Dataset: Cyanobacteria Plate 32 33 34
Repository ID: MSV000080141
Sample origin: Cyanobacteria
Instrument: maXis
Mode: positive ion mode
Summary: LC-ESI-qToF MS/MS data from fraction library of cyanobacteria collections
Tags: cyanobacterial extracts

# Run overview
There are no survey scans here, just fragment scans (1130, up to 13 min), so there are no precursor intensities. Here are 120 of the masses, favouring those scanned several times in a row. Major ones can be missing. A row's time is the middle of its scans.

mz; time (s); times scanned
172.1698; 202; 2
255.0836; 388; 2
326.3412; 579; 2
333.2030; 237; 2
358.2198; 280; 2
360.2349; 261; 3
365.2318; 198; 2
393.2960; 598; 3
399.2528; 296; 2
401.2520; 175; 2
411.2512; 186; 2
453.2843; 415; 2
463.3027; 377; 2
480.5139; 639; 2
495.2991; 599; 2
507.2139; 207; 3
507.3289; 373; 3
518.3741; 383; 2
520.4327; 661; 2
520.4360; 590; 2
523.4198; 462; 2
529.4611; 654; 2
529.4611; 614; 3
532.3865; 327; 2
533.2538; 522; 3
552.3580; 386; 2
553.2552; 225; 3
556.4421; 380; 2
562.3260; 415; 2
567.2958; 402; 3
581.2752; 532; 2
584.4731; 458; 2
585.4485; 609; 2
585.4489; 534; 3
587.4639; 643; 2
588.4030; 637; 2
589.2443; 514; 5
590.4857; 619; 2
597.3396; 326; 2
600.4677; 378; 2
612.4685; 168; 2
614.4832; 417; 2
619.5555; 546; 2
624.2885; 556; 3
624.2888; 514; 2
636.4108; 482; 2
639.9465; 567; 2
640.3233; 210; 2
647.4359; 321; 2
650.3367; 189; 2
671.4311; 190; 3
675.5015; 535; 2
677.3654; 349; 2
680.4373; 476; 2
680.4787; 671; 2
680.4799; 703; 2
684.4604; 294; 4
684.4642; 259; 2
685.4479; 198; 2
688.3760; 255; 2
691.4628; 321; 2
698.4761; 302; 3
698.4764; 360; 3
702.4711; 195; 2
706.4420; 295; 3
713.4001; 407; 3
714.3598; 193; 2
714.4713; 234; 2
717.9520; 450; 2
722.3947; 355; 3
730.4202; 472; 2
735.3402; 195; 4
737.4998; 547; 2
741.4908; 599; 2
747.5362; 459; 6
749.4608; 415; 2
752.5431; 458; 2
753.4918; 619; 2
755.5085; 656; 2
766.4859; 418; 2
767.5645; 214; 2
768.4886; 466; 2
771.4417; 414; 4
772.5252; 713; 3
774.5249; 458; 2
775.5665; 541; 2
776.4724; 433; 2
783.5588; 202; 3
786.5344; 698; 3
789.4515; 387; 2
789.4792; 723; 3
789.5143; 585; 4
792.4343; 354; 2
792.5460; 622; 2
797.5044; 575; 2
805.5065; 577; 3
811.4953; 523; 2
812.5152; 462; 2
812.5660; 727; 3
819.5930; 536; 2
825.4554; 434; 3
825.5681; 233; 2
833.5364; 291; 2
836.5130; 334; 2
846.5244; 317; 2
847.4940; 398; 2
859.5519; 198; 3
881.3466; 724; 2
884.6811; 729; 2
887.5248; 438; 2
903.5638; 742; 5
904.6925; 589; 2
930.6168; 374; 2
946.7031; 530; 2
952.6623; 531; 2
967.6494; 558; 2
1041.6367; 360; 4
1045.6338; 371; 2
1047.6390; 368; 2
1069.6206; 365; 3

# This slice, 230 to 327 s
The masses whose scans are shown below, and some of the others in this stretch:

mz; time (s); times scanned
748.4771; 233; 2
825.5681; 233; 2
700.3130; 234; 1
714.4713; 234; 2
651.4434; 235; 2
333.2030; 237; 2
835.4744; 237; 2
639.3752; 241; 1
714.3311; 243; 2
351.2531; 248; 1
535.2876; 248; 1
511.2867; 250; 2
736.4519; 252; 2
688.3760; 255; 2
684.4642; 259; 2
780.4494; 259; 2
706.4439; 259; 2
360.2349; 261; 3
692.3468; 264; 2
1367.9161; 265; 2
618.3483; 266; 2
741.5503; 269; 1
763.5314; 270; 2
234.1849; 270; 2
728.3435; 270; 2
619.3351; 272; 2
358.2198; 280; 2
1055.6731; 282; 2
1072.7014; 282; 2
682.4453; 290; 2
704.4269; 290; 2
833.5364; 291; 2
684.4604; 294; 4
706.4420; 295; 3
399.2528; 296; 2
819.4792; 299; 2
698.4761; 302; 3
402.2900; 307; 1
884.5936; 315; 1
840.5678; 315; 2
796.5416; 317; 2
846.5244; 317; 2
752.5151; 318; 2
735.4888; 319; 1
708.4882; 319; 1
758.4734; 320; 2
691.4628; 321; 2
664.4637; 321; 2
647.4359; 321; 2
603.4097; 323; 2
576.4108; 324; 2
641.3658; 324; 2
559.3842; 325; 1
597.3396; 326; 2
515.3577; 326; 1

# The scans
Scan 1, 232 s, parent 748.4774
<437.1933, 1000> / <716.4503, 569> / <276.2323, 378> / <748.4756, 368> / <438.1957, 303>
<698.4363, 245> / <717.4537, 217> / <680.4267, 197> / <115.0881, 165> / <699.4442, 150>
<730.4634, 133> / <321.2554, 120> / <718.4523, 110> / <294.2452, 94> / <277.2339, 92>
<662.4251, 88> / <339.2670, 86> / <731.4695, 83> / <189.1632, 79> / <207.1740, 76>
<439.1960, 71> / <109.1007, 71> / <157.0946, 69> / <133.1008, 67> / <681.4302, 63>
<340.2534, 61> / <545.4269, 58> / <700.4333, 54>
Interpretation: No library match. Formula: undetermined. Precursor loses H2O to 730.4634, CH4O to 716.4503. By mass alone: 133.1008 C10H13+, 109.1007 C8H13+.

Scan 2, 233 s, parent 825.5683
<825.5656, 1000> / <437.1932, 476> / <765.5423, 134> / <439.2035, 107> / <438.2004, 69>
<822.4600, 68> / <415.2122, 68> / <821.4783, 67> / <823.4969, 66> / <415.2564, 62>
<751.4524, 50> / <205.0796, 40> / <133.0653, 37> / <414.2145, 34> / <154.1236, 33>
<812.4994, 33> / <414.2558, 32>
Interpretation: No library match. Formula: undetermined. Precursor loses C2H4O2 to 765.5423. By mass alone: 154.1236 C9H16NO+.

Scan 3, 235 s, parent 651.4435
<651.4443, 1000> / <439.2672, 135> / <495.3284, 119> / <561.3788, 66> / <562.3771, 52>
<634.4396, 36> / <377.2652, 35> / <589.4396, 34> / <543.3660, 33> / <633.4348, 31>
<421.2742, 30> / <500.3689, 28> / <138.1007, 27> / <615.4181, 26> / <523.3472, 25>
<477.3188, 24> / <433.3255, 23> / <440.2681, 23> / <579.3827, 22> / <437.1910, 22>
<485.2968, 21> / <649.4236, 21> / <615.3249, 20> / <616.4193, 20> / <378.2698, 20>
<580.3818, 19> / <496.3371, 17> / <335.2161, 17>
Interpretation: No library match. Formula: undetermined. Precursor loses H2O to 633.4348.

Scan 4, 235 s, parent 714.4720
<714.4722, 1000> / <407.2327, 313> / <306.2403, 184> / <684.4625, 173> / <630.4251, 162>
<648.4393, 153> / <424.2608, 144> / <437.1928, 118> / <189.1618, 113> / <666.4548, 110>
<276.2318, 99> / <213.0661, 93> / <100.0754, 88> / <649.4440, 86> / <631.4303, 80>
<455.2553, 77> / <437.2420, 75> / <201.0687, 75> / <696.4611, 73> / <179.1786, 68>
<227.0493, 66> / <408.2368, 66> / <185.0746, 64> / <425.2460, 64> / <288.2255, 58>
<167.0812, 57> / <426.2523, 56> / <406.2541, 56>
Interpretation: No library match. Formula candidates: C38H69NO9P+, score 0.71. Top candidate: [M+H]+ of C38H68NO9P. Assuming C38H69NO9P+: fragments: 696.4611 C38H67NO8P+, 684.4625 C37H67NO8P+, 649.4440 C34H66O9P+, 648.4393 C37H63NO6P+, 455.2553 C24H40O6P+, 437.2420 C24H38O5P+, 437.1928 C19H34O9P+, 425.2460 C23H38O5P+, 424.2608 C23H39NO4P+, 407.2327 C23H36O4P+, 276.2318 C18H30NO+, 213.0661 C10H14O3P+, 179.1786 C13H23+, 100.0754 C5H10NO+. Precursor loses H2O to 696.4611, CH2O to 684.4625.

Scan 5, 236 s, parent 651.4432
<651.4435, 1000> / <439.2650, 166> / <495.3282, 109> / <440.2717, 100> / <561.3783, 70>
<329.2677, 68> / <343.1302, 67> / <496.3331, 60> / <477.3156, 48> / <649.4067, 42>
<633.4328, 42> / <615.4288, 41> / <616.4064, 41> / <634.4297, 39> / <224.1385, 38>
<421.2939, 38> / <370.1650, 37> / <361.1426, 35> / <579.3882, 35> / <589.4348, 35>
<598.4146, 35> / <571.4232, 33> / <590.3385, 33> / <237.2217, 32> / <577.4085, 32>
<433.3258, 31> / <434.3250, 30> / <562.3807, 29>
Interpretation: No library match. Formula: undetermined. Precursor loses H2O to 633.4328, H2O + NH3 to 616.4064.

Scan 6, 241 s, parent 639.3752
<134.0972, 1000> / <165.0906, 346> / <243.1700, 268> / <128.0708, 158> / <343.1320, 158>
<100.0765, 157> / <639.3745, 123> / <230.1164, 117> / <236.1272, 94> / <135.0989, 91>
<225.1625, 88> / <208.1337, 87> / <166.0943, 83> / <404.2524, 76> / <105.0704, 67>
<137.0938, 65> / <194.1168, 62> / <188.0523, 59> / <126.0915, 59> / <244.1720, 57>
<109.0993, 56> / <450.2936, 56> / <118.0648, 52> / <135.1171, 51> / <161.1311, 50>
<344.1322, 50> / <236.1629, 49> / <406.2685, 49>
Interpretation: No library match. Formula: undetermined. By mass alone: 135.1171 C10H15+, 134.0972 C9H12N+, 118.0648 C8H8N+, 105.0704 C8H9+, 100.0765 C5H10NO+.

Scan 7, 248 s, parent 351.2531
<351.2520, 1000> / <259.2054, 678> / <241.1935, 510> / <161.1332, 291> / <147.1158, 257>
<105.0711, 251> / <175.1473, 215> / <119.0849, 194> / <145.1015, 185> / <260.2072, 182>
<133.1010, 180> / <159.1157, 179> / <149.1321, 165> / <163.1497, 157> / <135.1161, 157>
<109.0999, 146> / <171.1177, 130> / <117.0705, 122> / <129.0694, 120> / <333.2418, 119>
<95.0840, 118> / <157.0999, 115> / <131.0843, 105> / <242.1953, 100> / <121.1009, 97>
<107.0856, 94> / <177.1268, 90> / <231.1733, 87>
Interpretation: Ion formula C21H35O4+; adduct and structure open.
Annotated peaks:
  m/z 351.2520 C21H35O4+ precursor
  m/z 333.2418 C21H33O3+ (H2O lost)
  m/z 259.2054 C18H27O+ (C3H8O3 lost)
  m/z 241.1935 C18H25+
  m/z 231.1733 C16H23O+
  m/z 177.1268 C12H17O+
  m/z 175.1473 C13H19+
  m/z 171.1177 C13H15+
  m/z 161.1332 C12H17+
  m/z 159.1157 C12H15+
  m/z 149.1321 C11H17+
  m/z 147.1158 C11H15+
  m/z 145.1015 C11H13+
  m/z 135.1161 C10H15+
  m/z 133.1010 C10H13+
  m/z 129.0694 C10H9+
  m/z 121.1009 C9H13+
  m/z 119.0849 C9H11+
  m/z 117.0705 C9H9+
  m/z 107.0856 C8H11+

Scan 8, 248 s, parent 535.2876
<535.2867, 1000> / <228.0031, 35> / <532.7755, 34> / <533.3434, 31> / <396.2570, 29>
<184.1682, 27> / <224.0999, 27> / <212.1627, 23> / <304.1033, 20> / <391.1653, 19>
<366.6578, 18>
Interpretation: Ion formula C27H44NaO9+; adduct and structure open. Another ion of the same compound would help confirm this.

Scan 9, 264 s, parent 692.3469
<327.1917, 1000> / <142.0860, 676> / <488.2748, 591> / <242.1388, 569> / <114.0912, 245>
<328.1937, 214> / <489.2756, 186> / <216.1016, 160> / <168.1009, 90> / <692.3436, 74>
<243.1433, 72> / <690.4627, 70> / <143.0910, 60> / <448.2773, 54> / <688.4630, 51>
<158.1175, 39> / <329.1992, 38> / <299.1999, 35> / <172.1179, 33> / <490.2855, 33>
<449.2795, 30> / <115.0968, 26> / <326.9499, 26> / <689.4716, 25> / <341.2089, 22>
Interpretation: Level 4: C38H42FN9O3 | [M+H]+.
Annotated peaks:
  m/z 692.3436 C38H43FN9O3+ precursor
  m/z 242.1388 C13H16N5+
  m/z 142.0860 C7H12NO2+
  m/z 114.0912 C6H12NO+

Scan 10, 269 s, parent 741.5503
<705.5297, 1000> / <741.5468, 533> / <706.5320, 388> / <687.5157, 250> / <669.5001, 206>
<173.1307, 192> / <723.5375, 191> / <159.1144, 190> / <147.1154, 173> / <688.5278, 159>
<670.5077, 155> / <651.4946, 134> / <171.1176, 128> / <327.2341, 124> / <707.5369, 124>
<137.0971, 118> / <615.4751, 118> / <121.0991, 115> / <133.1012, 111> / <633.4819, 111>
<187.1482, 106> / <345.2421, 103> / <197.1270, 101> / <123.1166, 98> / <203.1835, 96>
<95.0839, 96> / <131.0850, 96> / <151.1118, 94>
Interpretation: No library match. Formula: undetermined. Precursor loses H2O to 723.5375, 2 H2O to 705.5297, 3 H2O to 687.5157. By mass alone: 171.1176 C13H15+, 137.0971 C9H13O+, 133.1012 C10H13+, 131.0850 C10H11+, 123.1166 C9H15+.

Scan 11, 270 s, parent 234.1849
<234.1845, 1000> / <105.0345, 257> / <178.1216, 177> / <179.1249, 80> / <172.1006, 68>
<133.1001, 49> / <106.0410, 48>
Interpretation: C15H24NO+; most likely C15H23NO as [M+H]+. No structure assigned. Class: Benzene and substituted derivatives.
Candidates for C15H23NO [M+H]+, with the chance of each:
  N,N-dibutylbenzamide, CCCCN(CCCC)C(=O)c1ccccc1 0.51
  none of these 0.49
Annotated peaks:
  m/z 234.1845 C15H24NO+ precursor
  m/z 178.1216 C11H16NO+ (C4H8 lost)
  m/z 133.1001 C10H13+
  m/z 106.0410 C7H6O+•
  m/z 105.0345 C7H5O+

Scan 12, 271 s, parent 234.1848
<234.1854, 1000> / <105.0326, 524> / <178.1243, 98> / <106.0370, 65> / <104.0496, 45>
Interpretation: Ion formula C15H24NO+; adduct and structure open.
Annotated peaks:
  m/z 234.1854 C15H24NO+ precursor
  m/z 105.0326 C7H5O+
  m/z 104.0496 C7H6N+

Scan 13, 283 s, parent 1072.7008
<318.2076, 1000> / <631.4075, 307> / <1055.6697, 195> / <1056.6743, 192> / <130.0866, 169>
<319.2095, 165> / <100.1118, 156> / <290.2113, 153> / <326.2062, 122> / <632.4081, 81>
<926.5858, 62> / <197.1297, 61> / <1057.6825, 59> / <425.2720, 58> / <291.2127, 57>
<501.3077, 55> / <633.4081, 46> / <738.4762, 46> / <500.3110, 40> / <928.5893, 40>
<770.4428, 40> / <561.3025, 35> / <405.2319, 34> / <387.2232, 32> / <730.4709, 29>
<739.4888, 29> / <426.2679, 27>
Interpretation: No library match. Formula: undetermined. Precursor loses NH3 to 1055.6697. By mass alone: 130.0866 C6H12NO2+, 100.1118 C6H14N+.

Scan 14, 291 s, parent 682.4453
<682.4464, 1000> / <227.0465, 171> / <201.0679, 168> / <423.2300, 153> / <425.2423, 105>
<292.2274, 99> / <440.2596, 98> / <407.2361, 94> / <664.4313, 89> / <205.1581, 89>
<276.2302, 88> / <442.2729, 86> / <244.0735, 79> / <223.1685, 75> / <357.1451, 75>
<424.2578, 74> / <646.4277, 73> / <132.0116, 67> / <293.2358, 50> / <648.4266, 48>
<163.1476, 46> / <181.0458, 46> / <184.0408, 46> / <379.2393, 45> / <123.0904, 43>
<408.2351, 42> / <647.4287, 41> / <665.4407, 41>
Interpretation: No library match. Formula: undetermined. Precursor loses H2O to 664.4313. By mass alone: 163.1476 C12H19+.

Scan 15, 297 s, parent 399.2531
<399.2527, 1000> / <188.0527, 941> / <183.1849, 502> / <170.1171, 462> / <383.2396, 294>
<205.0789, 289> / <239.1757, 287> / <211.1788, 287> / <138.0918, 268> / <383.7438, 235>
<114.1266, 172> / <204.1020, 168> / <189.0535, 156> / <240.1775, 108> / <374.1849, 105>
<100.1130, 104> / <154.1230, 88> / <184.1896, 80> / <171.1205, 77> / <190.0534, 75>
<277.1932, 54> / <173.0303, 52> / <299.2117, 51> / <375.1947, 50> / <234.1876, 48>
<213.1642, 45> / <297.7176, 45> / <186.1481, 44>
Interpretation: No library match. Formula: undetermined. By mass alone: 154.1230 C9H16NO+, 138.0918 C8H12NO+, 114.1266 C7H16N+, 100.1130 C6H14N+.

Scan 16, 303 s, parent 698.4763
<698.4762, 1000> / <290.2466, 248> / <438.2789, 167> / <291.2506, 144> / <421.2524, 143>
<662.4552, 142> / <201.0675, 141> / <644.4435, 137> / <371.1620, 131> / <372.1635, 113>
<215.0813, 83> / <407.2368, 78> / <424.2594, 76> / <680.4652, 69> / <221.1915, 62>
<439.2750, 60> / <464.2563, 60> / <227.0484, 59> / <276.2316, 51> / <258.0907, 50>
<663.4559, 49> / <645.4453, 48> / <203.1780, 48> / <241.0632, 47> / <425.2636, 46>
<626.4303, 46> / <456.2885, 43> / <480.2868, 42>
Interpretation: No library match. Formula: undetermined. Precursor loses H2O to 680.4652, 2 H2O to 662.4552, 3 H2O to 644.4435.

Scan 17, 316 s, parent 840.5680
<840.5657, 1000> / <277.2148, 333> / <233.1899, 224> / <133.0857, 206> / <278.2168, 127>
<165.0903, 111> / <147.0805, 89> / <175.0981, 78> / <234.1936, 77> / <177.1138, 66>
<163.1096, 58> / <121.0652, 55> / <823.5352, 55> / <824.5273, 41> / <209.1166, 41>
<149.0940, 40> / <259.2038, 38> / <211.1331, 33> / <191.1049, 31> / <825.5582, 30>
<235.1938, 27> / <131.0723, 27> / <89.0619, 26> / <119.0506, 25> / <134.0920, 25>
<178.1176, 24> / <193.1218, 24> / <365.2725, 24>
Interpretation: Ion formula C42H82NO15+; adduct and structure open.
Annotated peaks:
  m/z 840.5657 C42H82NO15+ precursor
  m/z 823.5352 C42H79O15+ (NH3 lost)
  m/z 277.2148 C18H29O2+
  m/z 259.2038 C18H27O+
  m/z 233.1899 C16H25O+
  m/z 211.1331 C12H19O3+
  m/z 209.1166 C12H17O3+
  m/z 193.1218 C12H17O2+
  m/z 177.1138 C11H15NO+•
  m/z 175.0981 C11H13NO+•
  m/z 165.0903 C10H13O2+
  m/z 147.0805 C10H11O+
  m/z 133.0857 C6H13O3+
  m/z 121.0652 C8H9O+

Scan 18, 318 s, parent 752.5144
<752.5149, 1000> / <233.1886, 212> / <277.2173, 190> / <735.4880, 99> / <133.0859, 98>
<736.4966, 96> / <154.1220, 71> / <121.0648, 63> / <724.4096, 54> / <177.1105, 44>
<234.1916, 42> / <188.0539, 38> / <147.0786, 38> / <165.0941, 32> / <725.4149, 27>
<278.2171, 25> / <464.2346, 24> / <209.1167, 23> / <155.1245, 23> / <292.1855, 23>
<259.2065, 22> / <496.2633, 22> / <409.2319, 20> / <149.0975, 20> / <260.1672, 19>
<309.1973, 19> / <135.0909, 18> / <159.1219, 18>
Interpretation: Ion formula C38H74NO13+; adduct and structure open.
Annotated peaks:
  m/z 752.5149 C38H74NO13+ precursor
  m/z 735.4880 C38H71O13+ (NH3 lost)
  m/z 464.2346 C17H38NO13+
  m/z 277.2173 C18H29O2+
  m/z 259.2065 C18H27O+
  m/z 233.1886 C16H25O+
  m/z 209.1167 C12H17O3+
  m/z 154.1220 C9H16NO+
  m/z 133.0859 C6H13O3+
  m/z 121.0648 C8H9O+

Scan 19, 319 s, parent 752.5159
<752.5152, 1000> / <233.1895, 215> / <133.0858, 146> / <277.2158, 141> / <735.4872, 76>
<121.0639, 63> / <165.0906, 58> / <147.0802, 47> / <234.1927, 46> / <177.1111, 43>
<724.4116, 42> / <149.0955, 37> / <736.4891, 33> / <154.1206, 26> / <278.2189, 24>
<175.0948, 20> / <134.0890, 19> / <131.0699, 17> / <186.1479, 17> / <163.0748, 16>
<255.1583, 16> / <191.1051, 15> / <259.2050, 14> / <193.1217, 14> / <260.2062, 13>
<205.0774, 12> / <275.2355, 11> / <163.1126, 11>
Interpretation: C38H74NO13+; most likely C38H70O13 as [M+NH4]+. No structure assigned.
Candidates for C38H70O13 [M+NH4]+, with the chance of each:
  CC(C)(C)CC(C)(C)c1ccc(OCCOCCOCCOCCOCCOCCOCCOCCOCCOCCOCCOCCO)cc1 0.48
  CCCCCCCCc1ccc(OCCOCCOCCOCCOCCOCCOCCOCCOCCOCCOCCOCCO)cc1 0.12
  none of these 0.40
Annotated peaks:
  m/z 752.5152 C38H74NO13+ precursor
  m/z 735.4872 C38H71O13+ (NH3 lost)
  m/z 277.2158 C18H29O2+
  m/z 275.2355 C19H31O+
  m/z 259.2050 C18H27O+
  m/z 255.1583 C14H23O4+
  m/z 233.1895 C16H25O+
  m/z 193.1217 C12H17O2+
  m/z 186.1479 C10H20NO2+
  m/z 177.1111 C8H17O4+
  m/z 165.0906 C10H13O2+
  m/z 163.1126 C11H15O+
  m/z 163.0748 C10H11O2+
  m/z 149.0955 C10H13O+
  m/z 147.0802 C10H11O+
  m/z 133.0858 C6H13O3+
  m/z 131.0699 C6H11O3+
  m/z 121.0639 C8H9O+

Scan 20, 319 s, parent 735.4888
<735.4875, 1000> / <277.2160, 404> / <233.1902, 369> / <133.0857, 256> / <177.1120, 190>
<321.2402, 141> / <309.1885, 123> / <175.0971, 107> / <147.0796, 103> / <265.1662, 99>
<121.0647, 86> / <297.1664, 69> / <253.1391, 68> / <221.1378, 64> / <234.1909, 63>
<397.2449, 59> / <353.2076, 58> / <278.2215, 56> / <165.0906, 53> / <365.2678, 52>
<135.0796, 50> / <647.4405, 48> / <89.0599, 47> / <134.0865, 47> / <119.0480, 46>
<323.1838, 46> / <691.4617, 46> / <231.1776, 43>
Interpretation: Appears at about the same time as scan 19, and the two masses fit one molecule, C38H70O13, as [M+NH4]+ there and [M+H]+ here. Tentatively CCCCCCCCc1ccc(OCCOCCOCCOCCOCCOCCOCCOCCOCCOCCOCCOCCO)cc1 or a related isomer (C38H70O13, [M+H]+).
Annotated peaks:
  m/z 735.4875 C38H71O13+ precursor
  m/z 691.4617 C36H67O12+ (C2H4O lost)
  m/z 647.4405 C34H63O11+ (C4H8O2 lost)
  m/z 397.2449 C18H37O9+
  m/z 365.2678 C22H37O4+
  m/z 323.1838 C18H27O5+
  m/z 321.2402 C20H33O3+
  m/z 309.1885 C14H29O7+
  m/z 277.2160 C18H29O2+
  m/z 265.1662 C12H25O6+
  m/z 233.1902 C16H25O+
  m/z 221.1378 C10H21O5+
  m/z 177.1120 C8H17O4+
  m/z 175.0971 C8H15O4+
  m/z 165.0906 C10H13O2+
  m/z 147.0796 C10H11O+
  m/z 135.0796 C9H11O+
  m/z 133.0857 C6H13O3+
  m/z 121.0647 C8H9O+
  m/z 119.0480 C8H7O+
  m/z 89.0599 C4H9O2+

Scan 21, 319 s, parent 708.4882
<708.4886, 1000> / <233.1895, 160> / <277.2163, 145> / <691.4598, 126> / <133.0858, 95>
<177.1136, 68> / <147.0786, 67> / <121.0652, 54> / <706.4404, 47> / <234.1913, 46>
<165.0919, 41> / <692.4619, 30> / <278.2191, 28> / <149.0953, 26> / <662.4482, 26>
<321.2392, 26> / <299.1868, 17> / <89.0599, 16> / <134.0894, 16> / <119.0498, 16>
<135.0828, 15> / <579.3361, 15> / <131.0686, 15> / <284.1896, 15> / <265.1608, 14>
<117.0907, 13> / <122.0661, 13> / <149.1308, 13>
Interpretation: Ion formula C36H70NO12+; adduct and structure open.
Annotated peaks:
  m/z 708.4886 C36H70NO12+ precursor
  m/z 691.4598 C36H67O12+ (NH3 lost)
  m/z 662.4482 C34H64NO11+ (C2H6O lost)
  m/z 579.3361 C28H51O12+
  m/z 299.1868 C16H27O5+
  m/z 277.2163 C18H29O2+
  m/z 233.1895 C16H25O+
  m/z 177.1136 C11H15NO+•
  m/z 165.0919 C10H13O2+
  m/z 149.0953 C10H13O+
  m/z 133.0858 C6H13O3+
  m/z 121.0652 C8H9O+
  m/z 119.0498 C8H7O+
  m/z 117.0907 C6H13O2+
  m/z 89.0599 C4H9O2+

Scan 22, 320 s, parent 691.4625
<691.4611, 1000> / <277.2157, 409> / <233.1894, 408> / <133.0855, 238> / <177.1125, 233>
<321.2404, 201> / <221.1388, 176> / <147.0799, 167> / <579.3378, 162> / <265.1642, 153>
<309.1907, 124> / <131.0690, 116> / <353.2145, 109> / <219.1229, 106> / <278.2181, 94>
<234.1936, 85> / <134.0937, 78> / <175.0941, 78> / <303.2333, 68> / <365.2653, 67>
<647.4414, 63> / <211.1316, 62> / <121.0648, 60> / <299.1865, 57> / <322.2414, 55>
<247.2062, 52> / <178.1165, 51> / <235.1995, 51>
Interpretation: Tentatively Octoxynol-11, CC(C)(C)CC(C)(C)c1ccc(OCCOCCOCCOCCOCCOCCOCCOCCOCCOCCOCCO)cc1 or a related isomer (C36H66O12, [M+H]+).
Candidates for C36H66O12 [M+H]+, with the chance of each:
  Octoxynol-11, CC(C)(C)CC(C)(C)c1ccc(OCCOCCOCCOCCOCCOCCOCCOCCOCCOCCOCCO)cc1 0.34
  CCCCCCCCc1ccc(OCCOCCOCCOCCOCCOCCOCCOCCOCCOCCOCCO)cc1 0.11
  none of these 0.55
Annotated peaks:
  m/z 691.4611 C36H67O12+ precursor
  m/z 579.3378 C28H51O12+
  m/z 353.2145 C16H33O8+
  m/z 321.2404 C20H33O3+
  m/z 309.1907 C14H29O7+
  m/z 303.2333 C20H31O2+
  m/z 299.1865 C16H27O5+
  m/z 277.2157 C18H29O2+
  m/z 265.1642 C12H25O6+
  m/z 247.2062 C17H27O+
  m/z 233.1894 C16H25O+
  m/z 221.1388 C10H21O5+
  m/z 219.1229 C10H19O5+
  m/z 211.1316 C12H19O3+
  m/z 177.1125 C8H17O4+
  m/z 147.0799 C10H11O+
  m/z 133.0855 C6H13O3+
  m/z 121.0648 C8H9O+

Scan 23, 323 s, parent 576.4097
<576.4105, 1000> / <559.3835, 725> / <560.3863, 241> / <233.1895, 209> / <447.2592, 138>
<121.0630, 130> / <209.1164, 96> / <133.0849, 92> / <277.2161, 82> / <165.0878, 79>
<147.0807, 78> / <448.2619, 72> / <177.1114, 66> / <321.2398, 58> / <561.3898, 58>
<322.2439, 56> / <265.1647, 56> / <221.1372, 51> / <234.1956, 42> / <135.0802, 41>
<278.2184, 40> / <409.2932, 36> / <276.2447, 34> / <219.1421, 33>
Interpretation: Likely Anapoe-X-114, CC(C)(C)CC(C)(C)c1ccc(OCCOCCOCCOCCOCCOCCOCCOCCO)cc1 (C30H54O9, [M+NH4]+).
Candidates for C30H54O9 [M+NH4]+, with the chance of each:
  Anapoe-X-114, CC(C)(C)CC(C)(C)c1ccc(OCCOCCOCCOCCOCCOCCOCCOCCO)cc1 0.74
  CCCCCCCCc1ccc(OCCOCCOCCOCCOCCOCCOCCOCCO)cc1 0.04
  none of these 0.22
Annotated peaks:
  m/z 576.4105 C30H58NO9+ precursor
  m/z 559.3835 C30H55O9+ (NH3 lost)
  m/z 447.2592 C22H39O9+ (*c1ccc(OCCOCCOCCOCCOCCOCCOCCOCCO)cc1)
  m/z 277.2161 C18H29O2+ (*CCOCCOc1ccc(C(C)(C)CC(C)(C)C)cc1)
  m/z 265.1647 C12H25O6+ (*CCOCCOCCOCCOCCOCCO)
  m/z 233.1895 C16H25O+ (*CCOc1ccc(C(C)(C)CC(C)(C)C)cc1)
  m/z 221.1372 C10H21O5+ (*CCOCCOCCOCCOCCO)
  m/z 209.1164 C12H17O3+
  m/z 177.1114 C8H17O4+ (*CCOCCOCCOCCO)
  m/z 147.0807 C10H11O+
  m/z 135.0802 C9H11O+
  m/z 133.0849 C6H13O3+ (*CCOCCOCCO)

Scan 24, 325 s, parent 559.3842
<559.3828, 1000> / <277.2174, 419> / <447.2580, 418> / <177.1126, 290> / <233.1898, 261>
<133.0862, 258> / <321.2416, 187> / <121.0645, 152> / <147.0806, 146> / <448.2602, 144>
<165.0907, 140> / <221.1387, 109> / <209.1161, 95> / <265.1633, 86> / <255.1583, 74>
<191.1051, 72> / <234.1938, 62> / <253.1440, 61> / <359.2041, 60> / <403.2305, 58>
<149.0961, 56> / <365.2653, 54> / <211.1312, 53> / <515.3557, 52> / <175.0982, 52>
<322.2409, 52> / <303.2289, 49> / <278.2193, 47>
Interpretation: Elutes with scan 23, and the two masses fit one molecule, C30H54O9, as [M+NH4]+ there and [M+H]+ here. The ion is then C30H55O9+.
Candidates for C30H54O9 [M+H]+, with the chance of each:
  Anapoe-X-114, CC(C)(C)CC(C)(C)c1ccc(OCCOCCOCCOCCOCCOCCOCCOCCO)cc1 0.46
  none of these 0.54
Annotated peaks:
  m/z 559.3828 C30H55O9+ precursor
  m/z 515.3557 C28H51O8+ (C2H4O lost)
  m/z 447.2580 C22H39O9+
  m/z 403.2305 C20H35O8+
  m/z 359.2041 C18H31O7+
  m/z 321.2416 C20H33O3+
  m/z 277.2174 C18H29O2+
  m/z 265.1633 C12H25O6+
  m/z 255.1583 C14H23O4+
  m/z 253.1440 C14H21O4+
  m/z 233.1898 C16H25O+
  m/z 221.1387 C10H21O5+
  m/z 209.1161 C12H17O3+
  m/z 177.1126 C8H17O4+
  m/z 165.0907 C10H13O2+
  m/z 149.0961 C10H13O+
  m/z 147.0806 C10H11O+
  m/z 133.0862 C6H13O3+
  m/z 121.0645 C8H9O+

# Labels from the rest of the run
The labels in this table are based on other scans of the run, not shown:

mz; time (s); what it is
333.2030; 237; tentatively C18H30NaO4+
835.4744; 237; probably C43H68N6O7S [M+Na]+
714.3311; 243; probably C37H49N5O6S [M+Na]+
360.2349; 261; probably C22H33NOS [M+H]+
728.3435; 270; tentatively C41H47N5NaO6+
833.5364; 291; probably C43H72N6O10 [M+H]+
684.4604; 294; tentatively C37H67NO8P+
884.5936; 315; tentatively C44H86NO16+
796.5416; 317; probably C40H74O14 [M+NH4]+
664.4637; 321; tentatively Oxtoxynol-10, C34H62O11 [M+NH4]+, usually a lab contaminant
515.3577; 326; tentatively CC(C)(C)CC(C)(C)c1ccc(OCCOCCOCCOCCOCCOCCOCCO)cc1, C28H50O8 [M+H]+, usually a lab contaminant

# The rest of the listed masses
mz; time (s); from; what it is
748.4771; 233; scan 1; not assigned
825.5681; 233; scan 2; not assigned
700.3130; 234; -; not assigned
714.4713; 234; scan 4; not assigned
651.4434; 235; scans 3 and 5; not assigned
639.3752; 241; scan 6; not assigned
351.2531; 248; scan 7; C21H35O4+
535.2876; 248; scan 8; probably C27H44NaO9+
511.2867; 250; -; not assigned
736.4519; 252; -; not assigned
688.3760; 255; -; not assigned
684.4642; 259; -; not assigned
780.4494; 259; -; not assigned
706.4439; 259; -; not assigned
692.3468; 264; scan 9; probably C38H42FN9O3 [M+H]+
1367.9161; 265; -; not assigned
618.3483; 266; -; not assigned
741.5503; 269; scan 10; not assigned
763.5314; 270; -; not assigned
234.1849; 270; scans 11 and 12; probably C15H23NO [M+H]+
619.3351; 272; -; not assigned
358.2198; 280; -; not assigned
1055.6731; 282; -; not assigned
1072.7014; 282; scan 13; not assigned
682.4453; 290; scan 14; not assigned
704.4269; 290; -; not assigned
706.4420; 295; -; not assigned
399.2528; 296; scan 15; not assigned
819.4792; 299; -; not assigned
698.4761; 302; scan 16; not assigned
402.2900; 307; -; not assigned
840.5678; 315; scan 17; C42H82NO15+
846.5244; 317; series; probably an ethoxylated polymer, in a series 44.026 Da apart in neutral mass
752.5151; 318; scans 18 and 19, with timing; probably [M+NH4]+ of the molecule that gives 735.4888 (C38H70O13), usually a lab contaminant
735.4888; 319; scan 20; tentatively CCCCCCCCc1ccc(OCCOCCOCCOCCOCCOCCOCCOCCOCCOCCOCCOCCO)cc1 or an isomer, C38H70O13 [M+H]+, usually a lab contaminant
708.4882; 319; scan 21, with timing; probably [M+NH4]+ of the molecule that gives 691.4628 (tentatively Octoxynol-11 or an isomer), usually a lab contaminant
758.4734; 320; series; probably an ethoxylated polymer, in a series 44.026 Da apart in neutral mass
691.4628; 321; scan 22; tentatively Octoxynol-11 or an isomer, C36H66O12 [M+H]+, usually a lab contaminant
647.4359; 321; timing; probably [M+H]+ of the molecule that gives 664.4637 (tentatively Oxtoxynol-10), usually a lab contaminant
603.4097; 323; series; probably an ethoxylated polymer, in a series 44.026 Da apart in neutral mass
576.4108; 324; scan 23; likely Anapoe-X-114, C30H54O9 [M+NH4]+, usually a lab contaminant
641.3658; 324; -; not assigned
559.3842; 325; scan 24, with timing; probably [M+H]+ of the molecule that gives 576.4108 (likely Anapoe-X-114), usually a lab contaminant
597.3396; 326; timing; probably [M+K]+ of the molecule that gives 576.4108 (likely Anapoe-X-114), usually a lab contaminant

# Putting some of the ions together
- At 319 s, 2 masses probably come from one molecule, tentatively CCCCCCCCc1ccc(OCCOCCOCCOCCOCCOCCOCCOCCOCCOCCOCCOCCO)cc1 or an isomer (C38H70O13), usually a lab contaminant: 735.4888 [M+H]+ and 752.5151 [M+NH4]+.
- At 321 s, 2 masses probably come from one molecule, tentatively Octoxynol-11 or an isomer (C36H66O12), usually a lab contaminant: 691.4628 [M+H]+ and 708.4882 [M+NH4]+.
- At 321 s, 2 masses probably come from one molecule, tentatively Oxtoxynol-10 (C34H62O11), usually a lab contaminant: 664.4637 [M+NH4]+ and 647.4359 [M+H]+.
- At 324 s, 3 masses probably come from one molecule, likely Anapoe-X-114 (C30H54O9), usually a lab contaminant: 576.4108 [M+NH4]+, 559.3842 [M+H]+ and 597.3396 [M+K]+.